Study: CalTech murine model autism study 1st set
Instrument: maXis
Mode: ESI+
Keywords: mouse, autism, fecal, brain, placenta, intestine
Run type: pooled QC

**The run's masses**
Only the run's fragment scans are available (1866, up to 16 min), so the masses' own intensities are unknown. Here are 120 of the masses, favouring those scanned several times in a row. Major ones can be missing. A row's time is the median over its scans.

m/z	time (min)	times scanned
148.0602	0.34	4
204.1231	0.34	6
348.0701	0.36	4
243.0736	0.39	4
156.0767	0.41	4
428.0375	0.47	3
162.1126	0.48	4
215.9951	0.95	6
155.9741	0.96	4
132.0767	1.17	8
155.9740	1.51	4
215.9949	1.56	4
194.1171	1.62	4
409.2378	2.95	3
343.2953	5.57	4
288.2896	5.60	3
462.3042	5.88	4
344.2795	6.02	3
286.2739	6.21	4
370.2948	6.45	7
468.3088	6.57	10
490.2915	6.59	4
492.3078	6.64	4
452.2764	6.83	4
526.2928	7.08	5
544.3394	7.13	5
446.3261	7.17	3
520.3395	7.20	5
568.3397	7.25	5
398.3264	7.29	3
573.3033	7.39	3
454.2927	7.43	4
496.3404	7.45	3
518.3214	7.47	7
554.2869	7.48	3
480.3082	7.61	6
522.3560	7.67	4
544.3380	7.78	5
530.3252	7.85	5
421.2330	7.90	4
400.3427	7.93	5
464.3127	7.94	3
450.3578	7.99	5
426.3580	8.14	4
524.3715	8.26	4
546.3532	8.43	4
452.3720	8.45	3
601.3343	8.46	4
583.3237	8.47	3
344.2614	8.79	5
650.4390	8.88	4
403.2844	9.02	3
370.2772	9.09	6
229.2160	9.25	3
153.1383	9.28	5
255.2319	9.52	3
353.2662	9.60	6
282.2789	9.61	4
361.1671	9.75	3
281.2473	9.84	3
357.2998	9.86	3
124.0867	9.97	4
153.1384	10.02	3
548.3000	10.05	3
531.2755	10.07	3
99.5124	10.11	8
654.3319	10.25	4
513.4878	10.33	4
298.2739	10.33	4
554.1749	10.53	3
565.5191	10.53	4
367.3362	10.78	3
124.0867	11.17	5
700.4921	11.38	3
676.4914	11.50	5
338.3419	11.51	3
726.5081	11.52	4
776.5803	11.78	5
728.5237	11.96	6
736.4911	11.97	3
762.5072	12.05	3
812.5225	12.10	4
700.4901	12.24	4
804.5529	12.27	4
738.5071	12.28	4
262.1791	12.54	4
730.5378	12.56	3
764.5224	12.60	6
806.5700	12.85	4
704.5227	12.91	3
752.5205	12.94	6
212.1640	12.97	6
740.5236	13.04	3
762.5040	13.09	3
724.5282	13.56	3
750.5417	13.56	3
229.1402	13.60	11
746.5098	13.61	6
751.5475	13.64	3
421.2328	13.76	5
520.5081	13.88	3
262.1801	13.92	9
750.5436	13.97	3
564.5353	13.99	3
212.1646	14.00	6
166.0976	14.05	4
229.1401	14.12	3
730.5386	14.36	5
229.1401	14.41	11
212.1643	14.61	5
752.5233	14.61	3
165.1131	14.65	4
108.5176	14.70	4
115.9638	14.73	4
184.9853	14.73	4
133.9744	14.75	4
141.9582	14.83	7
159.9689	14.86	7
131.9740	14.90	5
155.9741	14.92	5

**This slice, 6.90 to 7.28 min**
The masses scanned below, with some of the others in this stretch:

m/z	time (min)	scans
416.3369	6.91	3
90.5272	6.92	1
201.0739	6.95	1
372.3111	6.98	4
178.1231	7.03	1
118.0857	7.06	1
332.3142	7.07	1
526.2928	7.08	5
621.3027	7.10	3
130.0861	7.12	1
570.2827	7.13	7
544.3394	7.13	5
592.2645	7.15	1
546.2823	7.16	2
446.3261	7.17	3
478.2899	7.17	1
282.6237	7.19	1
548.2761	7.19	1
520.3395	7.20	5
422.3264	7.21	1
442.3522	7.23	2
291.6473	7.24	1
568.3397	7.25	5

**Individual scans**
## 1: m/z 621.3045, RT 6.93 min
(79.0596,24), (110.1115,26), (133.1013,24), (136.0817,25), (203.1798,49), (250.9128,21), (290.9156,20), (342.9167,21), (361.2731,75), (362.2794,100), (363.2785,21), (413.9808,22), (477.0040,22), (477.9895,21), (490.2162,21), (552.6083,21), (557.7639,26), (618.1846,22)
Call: Ion formula probably C29H50O12P+. This scan alone may not settle the call. Some main peaks are unassigned, so the spectrum may be mixed.

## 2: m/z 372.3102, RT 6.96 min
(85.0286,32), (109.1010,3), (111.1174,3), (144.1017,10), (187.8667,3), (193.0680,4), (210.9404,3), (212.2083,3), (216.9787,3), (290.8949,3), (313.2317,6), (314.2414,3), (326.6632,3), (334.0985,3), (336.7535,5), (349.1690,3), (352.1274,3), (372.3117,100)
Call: Ion formula C21H42NO4+; adduct and structure open. Confidence 0.99. Class: Fatty Acyls.
Assigned peaks:
- 85.0286: C4H5O2+
- 109.1010: C8H13+
- 111.1174: C8H15+
- 144.1017: C7H14NO2+
- 372.3117: precursor

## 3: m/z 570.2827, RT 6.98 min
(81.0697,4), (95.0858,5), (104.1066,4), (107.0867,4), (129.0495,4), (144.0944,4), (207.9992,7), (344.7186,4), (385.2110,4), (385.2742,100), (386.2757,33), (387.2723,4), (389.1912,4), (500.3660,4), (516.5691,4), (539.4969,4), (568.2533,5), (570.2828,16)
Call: Ion formula probably C28H45NO9P+. Confidence 0.59.
Assigned peaks:
- 95.0858: C7H11+
- 104.1066: C5H14NO+
- 207.9992: C5H7NO6P+
- 385.2742: C25H37O3+
- 387.2723: C21H39O6+
- 570.2828: precursor

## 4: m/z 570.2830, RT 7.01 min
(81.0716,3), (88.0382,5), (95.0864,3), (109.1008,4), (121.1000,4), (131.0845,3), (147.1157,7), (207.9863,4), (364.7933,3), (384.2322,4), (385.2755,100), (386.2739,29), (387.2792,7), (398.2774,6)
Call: Ion formula probably C28H45NO9P+. Confidence 0.83.
Assigned peaks:
- 88.0382: C3H6NO2+
- 147.1157: C11H15+
- 385.2755: C25H37O3+

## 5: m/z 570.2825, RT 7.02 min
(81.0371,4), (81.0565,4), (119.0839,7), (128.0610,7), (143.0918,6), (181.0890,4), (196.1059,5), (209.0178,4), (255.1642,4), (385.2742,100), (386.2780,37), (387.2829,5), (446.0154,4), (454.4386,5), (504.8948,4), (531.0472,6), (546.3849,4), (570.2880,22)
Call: Ion formula probably C28H45NO9P+. Confidence 0.58.
Assigned peaks:
- 385.2742: C25H37O3+
- 570.2880: precursor

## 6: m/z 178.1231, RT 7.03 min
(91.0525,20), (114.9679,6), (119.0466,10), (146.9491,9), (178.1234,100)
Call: Ion formula probably C11H16NO+. This scan alone may not settle the call.

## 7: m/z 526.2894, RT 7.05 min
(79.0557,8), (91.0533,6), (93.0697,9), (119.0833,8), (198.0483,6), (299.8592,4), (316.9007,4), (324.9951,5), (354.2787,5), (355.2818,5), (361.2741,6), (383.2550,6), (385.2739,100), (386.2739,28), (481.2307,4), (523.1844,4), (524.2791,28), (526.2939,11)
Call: [M+H]+ of LPE 22:6, C27H44NO7P (rule-based lipid annotation).
Assigned peaks:
- 91.0533: C7H7+
- 93.0697: C7H9+
- 355.2818: C21H39O4+
- 361.2741: C23H37O3+
- 385.2739: C25H37O3+
- 526.2939: precursor

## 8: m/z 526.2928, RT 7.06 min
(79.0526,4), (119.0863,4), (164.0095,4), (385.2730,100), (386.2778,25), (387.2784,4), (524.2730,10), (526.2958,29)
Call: lysophosphatidylethanolamine; LPE 22:6; C27H44NO7P; [M+H]+. The chain is known only by its carbons and double bonds.
Assigned peaks:
- 164.0095: C4H7NO4P+
- 385.2730: C25H37O3+
- 526.2958: precursor

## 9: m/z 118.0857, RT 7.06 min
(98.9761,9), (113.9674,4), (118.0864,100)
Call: Ion formula probably C5H12NO2+. This scan alone may not settle the call.

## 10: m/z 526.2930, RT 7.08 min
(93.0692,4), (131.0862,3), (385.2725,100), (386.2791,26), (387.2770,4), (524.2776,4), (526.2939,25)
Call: LPE 22:6, C27H44NO7P, [M+H]+; lysophosphatidylethanolamine by its class-specific fragments.
Assigned peaks:
- 385.2725: C25H37O3+
- 386.2791: C21H41NO3P+
- 526.2939: precursor

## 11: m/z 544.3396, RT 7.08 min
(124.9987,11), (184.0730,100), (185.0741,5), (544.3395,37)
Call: Likely formula C28H50NO7P ([M+H]+, ion C28H51NO7P+). Confidence 0.95. Class: Glycerophospholipids.
Assigned peaks:
- 124.9987: C2H6O4P+
- 184.0730: C5H15NO4P+
- 544.3395: precursor

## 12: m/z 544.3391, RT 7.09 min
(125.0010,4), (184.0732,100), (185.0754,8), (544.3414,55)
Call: Likely formula C28H50NO7P ([M+H]+, ion C28H51NO7P+). This scan alone may not settle the call. Confidence 0.82.
Assigned peaks:
- 184.0732: C5H15NO4P+
- 544.3414: precursor

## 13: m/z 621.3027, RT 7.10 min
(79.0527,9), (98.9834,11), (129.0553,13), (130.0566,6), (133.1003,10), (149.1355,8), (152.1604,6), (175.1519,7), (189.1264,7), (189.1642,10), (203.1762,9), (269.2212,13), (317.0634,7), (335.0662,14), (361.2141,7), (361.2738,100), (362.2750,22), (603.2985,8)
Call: Likely the lipid LPI 20:4 (C29H49O12P, [M+H]+). Confidence 0.75.
Assigned peaks:
- 98.9834: H4O4P+
- 129.0553: C6H9O3+
- 133.1003: C10H13+
- 189.1264: C13H17O+
- 189.1642: C14H21+
- 335.0662: C16H16O6P+
- 361.2141: C18H34O5P+
- 361.2738: C23H37O3+

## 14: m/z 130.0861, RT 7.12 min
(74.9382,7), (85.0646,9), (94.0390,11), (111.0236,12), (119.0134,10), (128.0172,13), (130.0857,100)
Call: Ion formula probably C6H12NO2+.

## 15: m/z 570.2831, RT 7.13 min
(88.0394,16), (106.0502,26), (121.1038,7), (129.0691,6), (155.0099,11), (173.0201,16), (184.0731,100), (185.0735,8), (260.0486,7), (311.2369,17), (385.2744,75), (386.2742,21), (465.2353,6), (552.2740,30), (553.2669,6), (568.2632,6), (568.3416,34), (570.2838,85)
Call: A weak lead: LPS 22:6, C28H44NO9P, [M+H]+. Confidence 0.66.
Assigned peaks:
- 88.0394: C3H6NO2+
- 106.0502: C3H8NO3+
- 129.0691: C10H9+
- 155.0099: C3H8O5P+
- 173.0201: C3H10O6P+
- 184.0731: C5H15NO4P+
- 311.2369: C22H31O+
- 385.2744: C25H37O3+
- 552.2740: C28H43NO8P+ loss of H2O
- 570.2838: precursor

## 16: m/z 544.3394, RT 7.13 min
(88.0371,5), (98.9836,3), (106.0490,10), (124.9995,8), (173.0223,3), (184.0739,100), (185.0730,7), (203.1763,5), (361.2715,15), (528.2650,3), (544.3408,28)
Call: Level 3: LPC 20:4 | C28H50NO7P | [M+H]+. The chain is known only by its carbons and double bonds.
Assigned peaks:
- 106.0490: C3H8NO3+
- 124.9995: C2H6O4P+
- 184.0739: C5H15NO4P+
- 361.2715: C23H37O3+
- 544.3408: precursor

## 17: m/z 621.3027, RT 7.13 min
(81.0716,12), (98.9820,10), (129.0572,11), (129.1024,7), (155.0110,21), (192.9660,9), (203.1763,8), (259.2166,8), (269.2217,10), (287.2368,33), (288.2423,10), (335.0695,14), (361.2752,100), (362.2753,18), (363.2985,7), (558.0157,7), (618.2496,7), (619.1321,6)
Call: Likely the lipid LPI 20:4 (C29H49O12P, [M+H]+). Confidence 0.74.
Assigned peaks:
- 155.0110: C3H8O5P+
- 287.2368: C20H31O+
- 361.2752: C23H37O3+

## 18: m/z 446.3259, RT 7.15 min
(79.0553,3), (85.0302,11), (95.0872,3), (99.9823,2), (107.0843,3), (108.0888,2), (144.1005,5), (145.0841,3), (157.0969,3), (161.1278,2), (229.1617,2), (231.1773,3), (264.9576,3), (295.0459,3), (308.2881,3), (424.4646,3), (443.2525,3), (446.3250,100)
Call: Ion formula C27H44NO4+; adduct and structure open.

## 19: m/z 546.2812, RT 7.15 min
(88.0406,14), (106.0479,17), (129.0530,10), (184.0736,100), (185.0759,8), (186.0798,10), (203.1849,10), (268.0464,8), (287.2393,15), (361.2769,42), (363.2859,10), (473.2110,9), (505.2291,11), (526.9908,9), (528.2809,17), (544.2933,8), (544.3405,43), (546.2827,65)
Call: A weak lead: LPS 20:4, C26H44NO9P, [M+H]+.

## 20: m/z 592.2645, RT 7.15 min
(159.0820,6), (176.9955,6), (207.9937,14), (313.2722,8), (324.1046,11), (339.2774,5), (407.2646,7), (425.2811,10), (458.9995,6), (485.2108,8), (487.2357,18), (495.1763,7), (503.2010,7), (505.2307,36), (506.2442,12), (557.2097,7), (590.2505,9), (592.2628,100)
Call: Elutes with scan 15, and together they fit one molecule, C28H44NO9P, as [M+H]+ there and [M+Na]+ here. So this ion is probably C28H44NNaO9P+.

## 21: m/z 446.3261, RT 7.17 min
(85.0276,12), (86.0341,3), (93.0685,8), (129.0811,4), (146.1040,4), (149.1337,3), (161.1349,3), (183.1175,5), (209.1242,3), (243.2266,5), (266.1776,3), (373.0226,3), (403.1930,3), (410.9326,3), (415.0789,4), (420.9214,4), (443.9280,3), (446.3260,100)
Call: Ion formula C27H44NO4+; adduct and structure open.

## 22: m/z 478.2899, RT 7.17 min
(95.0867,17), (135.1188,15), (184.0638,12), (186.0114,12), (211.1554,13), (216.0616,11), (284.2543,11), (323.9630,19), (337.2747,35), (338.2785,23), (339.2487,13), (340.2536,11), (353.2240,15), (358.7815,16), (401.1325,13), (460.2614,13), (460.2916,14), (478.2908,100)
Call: Lipid: LPE 18:2 (C23H44NO7P, [M+H]+). Double-bond position and branching are not determined.
Assigned peaks:
- 216.0616: C5H15NO6P+
- 337.2747: C21H37O3+
- 353.2240: C20H34O3P+
- 460.2614: C23H41O7P+•
- 478.2908: precursor

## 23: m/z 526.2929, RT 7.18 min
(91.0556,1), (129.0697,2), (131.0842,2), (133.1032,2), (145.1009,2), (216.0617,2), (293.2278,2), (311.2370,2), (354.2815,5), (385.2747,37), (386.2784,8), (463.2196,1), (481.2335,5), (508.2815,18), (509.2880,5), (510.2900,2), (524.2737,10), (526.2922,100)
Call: Level 3: LPE 22:6 | C27H44NO7P | [M+H]+.
Assigned peaks:
- 129.0697: C10H9+
- 145.1009: C11H13+
- 216.0617: C5H15NO6P+
- 293.2278: C22H29+
- 311.2370: C22H31O+
- 354.2815: C24H36NO+
- 385.2747: C25H37O3+
- 481.2335: C25H38O7P+ loss of C2H7N
- 508.2815: C27H43NO6P+ loss of H2O
- 509.2880: C27H44NO6P+•
- 526.2922: precursor

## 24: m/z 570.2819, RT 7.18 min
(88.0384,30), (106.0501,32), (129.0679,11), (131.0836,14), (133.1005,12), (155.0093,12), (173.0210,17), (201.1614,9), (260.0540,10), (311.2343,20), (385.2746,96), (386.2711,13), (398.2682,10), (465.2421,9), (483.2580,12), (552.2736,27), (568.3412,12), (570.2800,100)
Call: Likely the lipid LPS 22:6 (C28H44NO9P, [M+H]+). Confidence 0.86.
Assigned peaks:
- 88.0384: C3H6NO2+
- 106.0501: C3H8NO3+
- 133.1005: C10H13+
- 155.0093: C3H8O5P+
- 173.0210: C3H10O6P+
- 311.2343: C15H36O4P+
- 385.2746: C25H37O3+
- 386.2711: C24H36NO3+
- 465.2421: C25H38O6P+
- 552.2736: C28H43NO8P+ loss of H2O
- 570.2800: precursor

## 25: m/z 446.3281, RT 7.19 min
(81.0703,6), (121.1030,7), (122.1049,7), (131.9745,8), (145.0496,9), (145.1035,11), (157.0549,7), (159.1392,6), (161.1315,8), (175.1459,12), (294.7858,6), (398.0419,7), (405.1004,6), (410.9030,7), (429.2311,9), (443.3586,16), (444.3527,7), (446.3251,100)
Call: Ion formula C27H44NO4+; adduct and structure open. This scan alone may not settle the call.

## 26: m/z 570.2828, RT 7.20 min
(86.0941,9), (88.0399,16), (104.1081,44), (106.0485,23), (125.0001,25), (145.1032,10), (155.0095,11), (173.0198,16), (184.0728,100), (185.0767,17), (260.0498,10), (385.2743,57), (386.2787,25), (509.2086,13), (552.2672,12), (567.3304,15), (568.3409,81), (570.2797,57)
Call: A weak lead: LPS 22:6, C28H44NO9P, [M+H]+. Confidence 0.65.
Assigned peaks:
- 88.0399: C3H6NO2+
- 104.1081: C5H14NO+
- 125.0001: C2H6O4P+
- 155.0095: C3H8O5P+
- 173.0198: C3H10O6P+
- 184.0728: C5H15NO4P+
- 385.2743: C25H37O3+
- 570.2797: precursor

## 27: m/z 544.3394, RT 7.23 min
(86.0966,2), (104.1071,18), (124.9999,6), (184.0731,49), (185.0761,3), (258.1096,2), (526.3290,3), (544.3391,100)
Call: Lipid: LPC 20:4 (C28H50NO7P, [M+H]+).
Assigned peaks:
- 86.0966: C5H12N+
- 104.1071: C5H14NO+
- 124.9999: C2H6O4P+
- 184.0731: C5H15NO4P+
- 526.3290: C28H49NO6P+ loss of H2O
- 544.3391: precursor

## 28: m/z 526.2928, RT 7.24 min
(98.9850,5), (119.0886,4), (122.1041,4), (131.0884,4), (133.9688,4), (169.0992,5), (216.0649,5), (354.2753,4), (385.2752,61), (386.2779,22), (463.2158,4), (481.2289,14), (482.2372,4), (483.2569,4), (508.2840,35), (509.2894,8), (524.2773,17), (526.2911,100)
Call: Lipid: LPE 22:6 (C27H44NO7P, [M+H]+). Double-bond position and branching are not determined.
Assigned peaks:
- 98.9850: H4O4P+
- 169.0992: C6H18O3P+
- 216.0649: C12H10NO3+
- 385.2752: C25H37O3+
- 508.2840: C27H43NO6P+ loss of H2O
- 526.2911: precursor

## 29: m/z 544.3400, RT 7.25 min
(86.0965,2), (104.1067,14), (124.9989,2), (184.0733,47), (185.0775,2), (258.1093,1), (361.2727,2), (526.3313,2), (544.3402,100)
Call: Fragments are those of a lysophosphatidylcholine. Mass fits LPC 20:4, C28H50NO7P, as [M+H]+.
Assigned peaks:
- 86.0965: C5H12N+
- 104.1067: C5H14NO+
- 124.9989: C2H6O4P+
- 184.0733: C5H15NO4P+
- 526.3313: C28H49NO6P+ loss of H2O
- 544.3402: precursor

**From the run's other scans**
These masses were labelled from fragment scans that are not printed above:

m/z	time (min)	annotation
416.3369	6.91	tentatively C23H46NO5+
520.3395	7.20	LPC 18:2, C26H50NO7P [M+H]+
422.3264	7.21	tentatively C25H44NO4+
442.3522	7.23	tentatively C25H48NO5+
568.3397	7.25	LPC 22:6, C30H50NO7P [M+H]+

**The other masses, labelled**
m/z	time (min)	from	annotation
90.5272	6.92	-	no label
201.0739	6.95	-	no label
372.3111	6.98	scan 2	C21H42NO4+
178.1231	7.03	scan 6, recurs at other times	tentatively C11H16NO+ (perhaps background, or a peak's tail)
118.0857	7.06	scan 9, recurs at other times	tentatively C5H12NO2+ (perhaps background, or a peak's tail)
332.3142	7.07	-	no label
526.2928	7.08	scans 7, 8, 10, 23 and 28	LPE 22:6, C27H44NO7P [M+H]+
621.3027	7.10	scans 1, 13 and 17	likely LPI 20:4, C29H49O12P [M+H]+
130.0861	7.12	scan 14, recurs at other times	tentatively C6H12NO2+ (perhaps background, or a peak's tail)
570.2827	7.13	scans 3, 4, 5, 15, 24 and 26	likely LPS 22:6, C28H44NO9P [M+H]+
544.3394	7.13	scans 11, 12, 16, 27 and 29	LPC 20:4, C28H50NO7P [M+H]+
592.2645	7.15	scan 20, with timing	probably [M+Na]+ of the molecule that gives 570.2827 (likely LPS 22:6)
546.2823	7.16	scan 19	tentatively LPS 20:4, C26H44NO9P [M+H]+
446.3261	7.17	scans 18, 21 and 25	probably C27H44NO4+
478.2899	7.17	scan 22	LPE 18:2, C23H44NO7P [M+H]+
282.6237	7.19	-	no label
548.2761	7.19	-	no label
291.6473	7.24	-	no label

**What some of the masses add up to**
- At 7.13 min, 2 masses probably come from one molecule, likely LPS 22:6 (C28H44NO9P): 570.2827 [M+H]+ and 592.2645 [M+Na]+.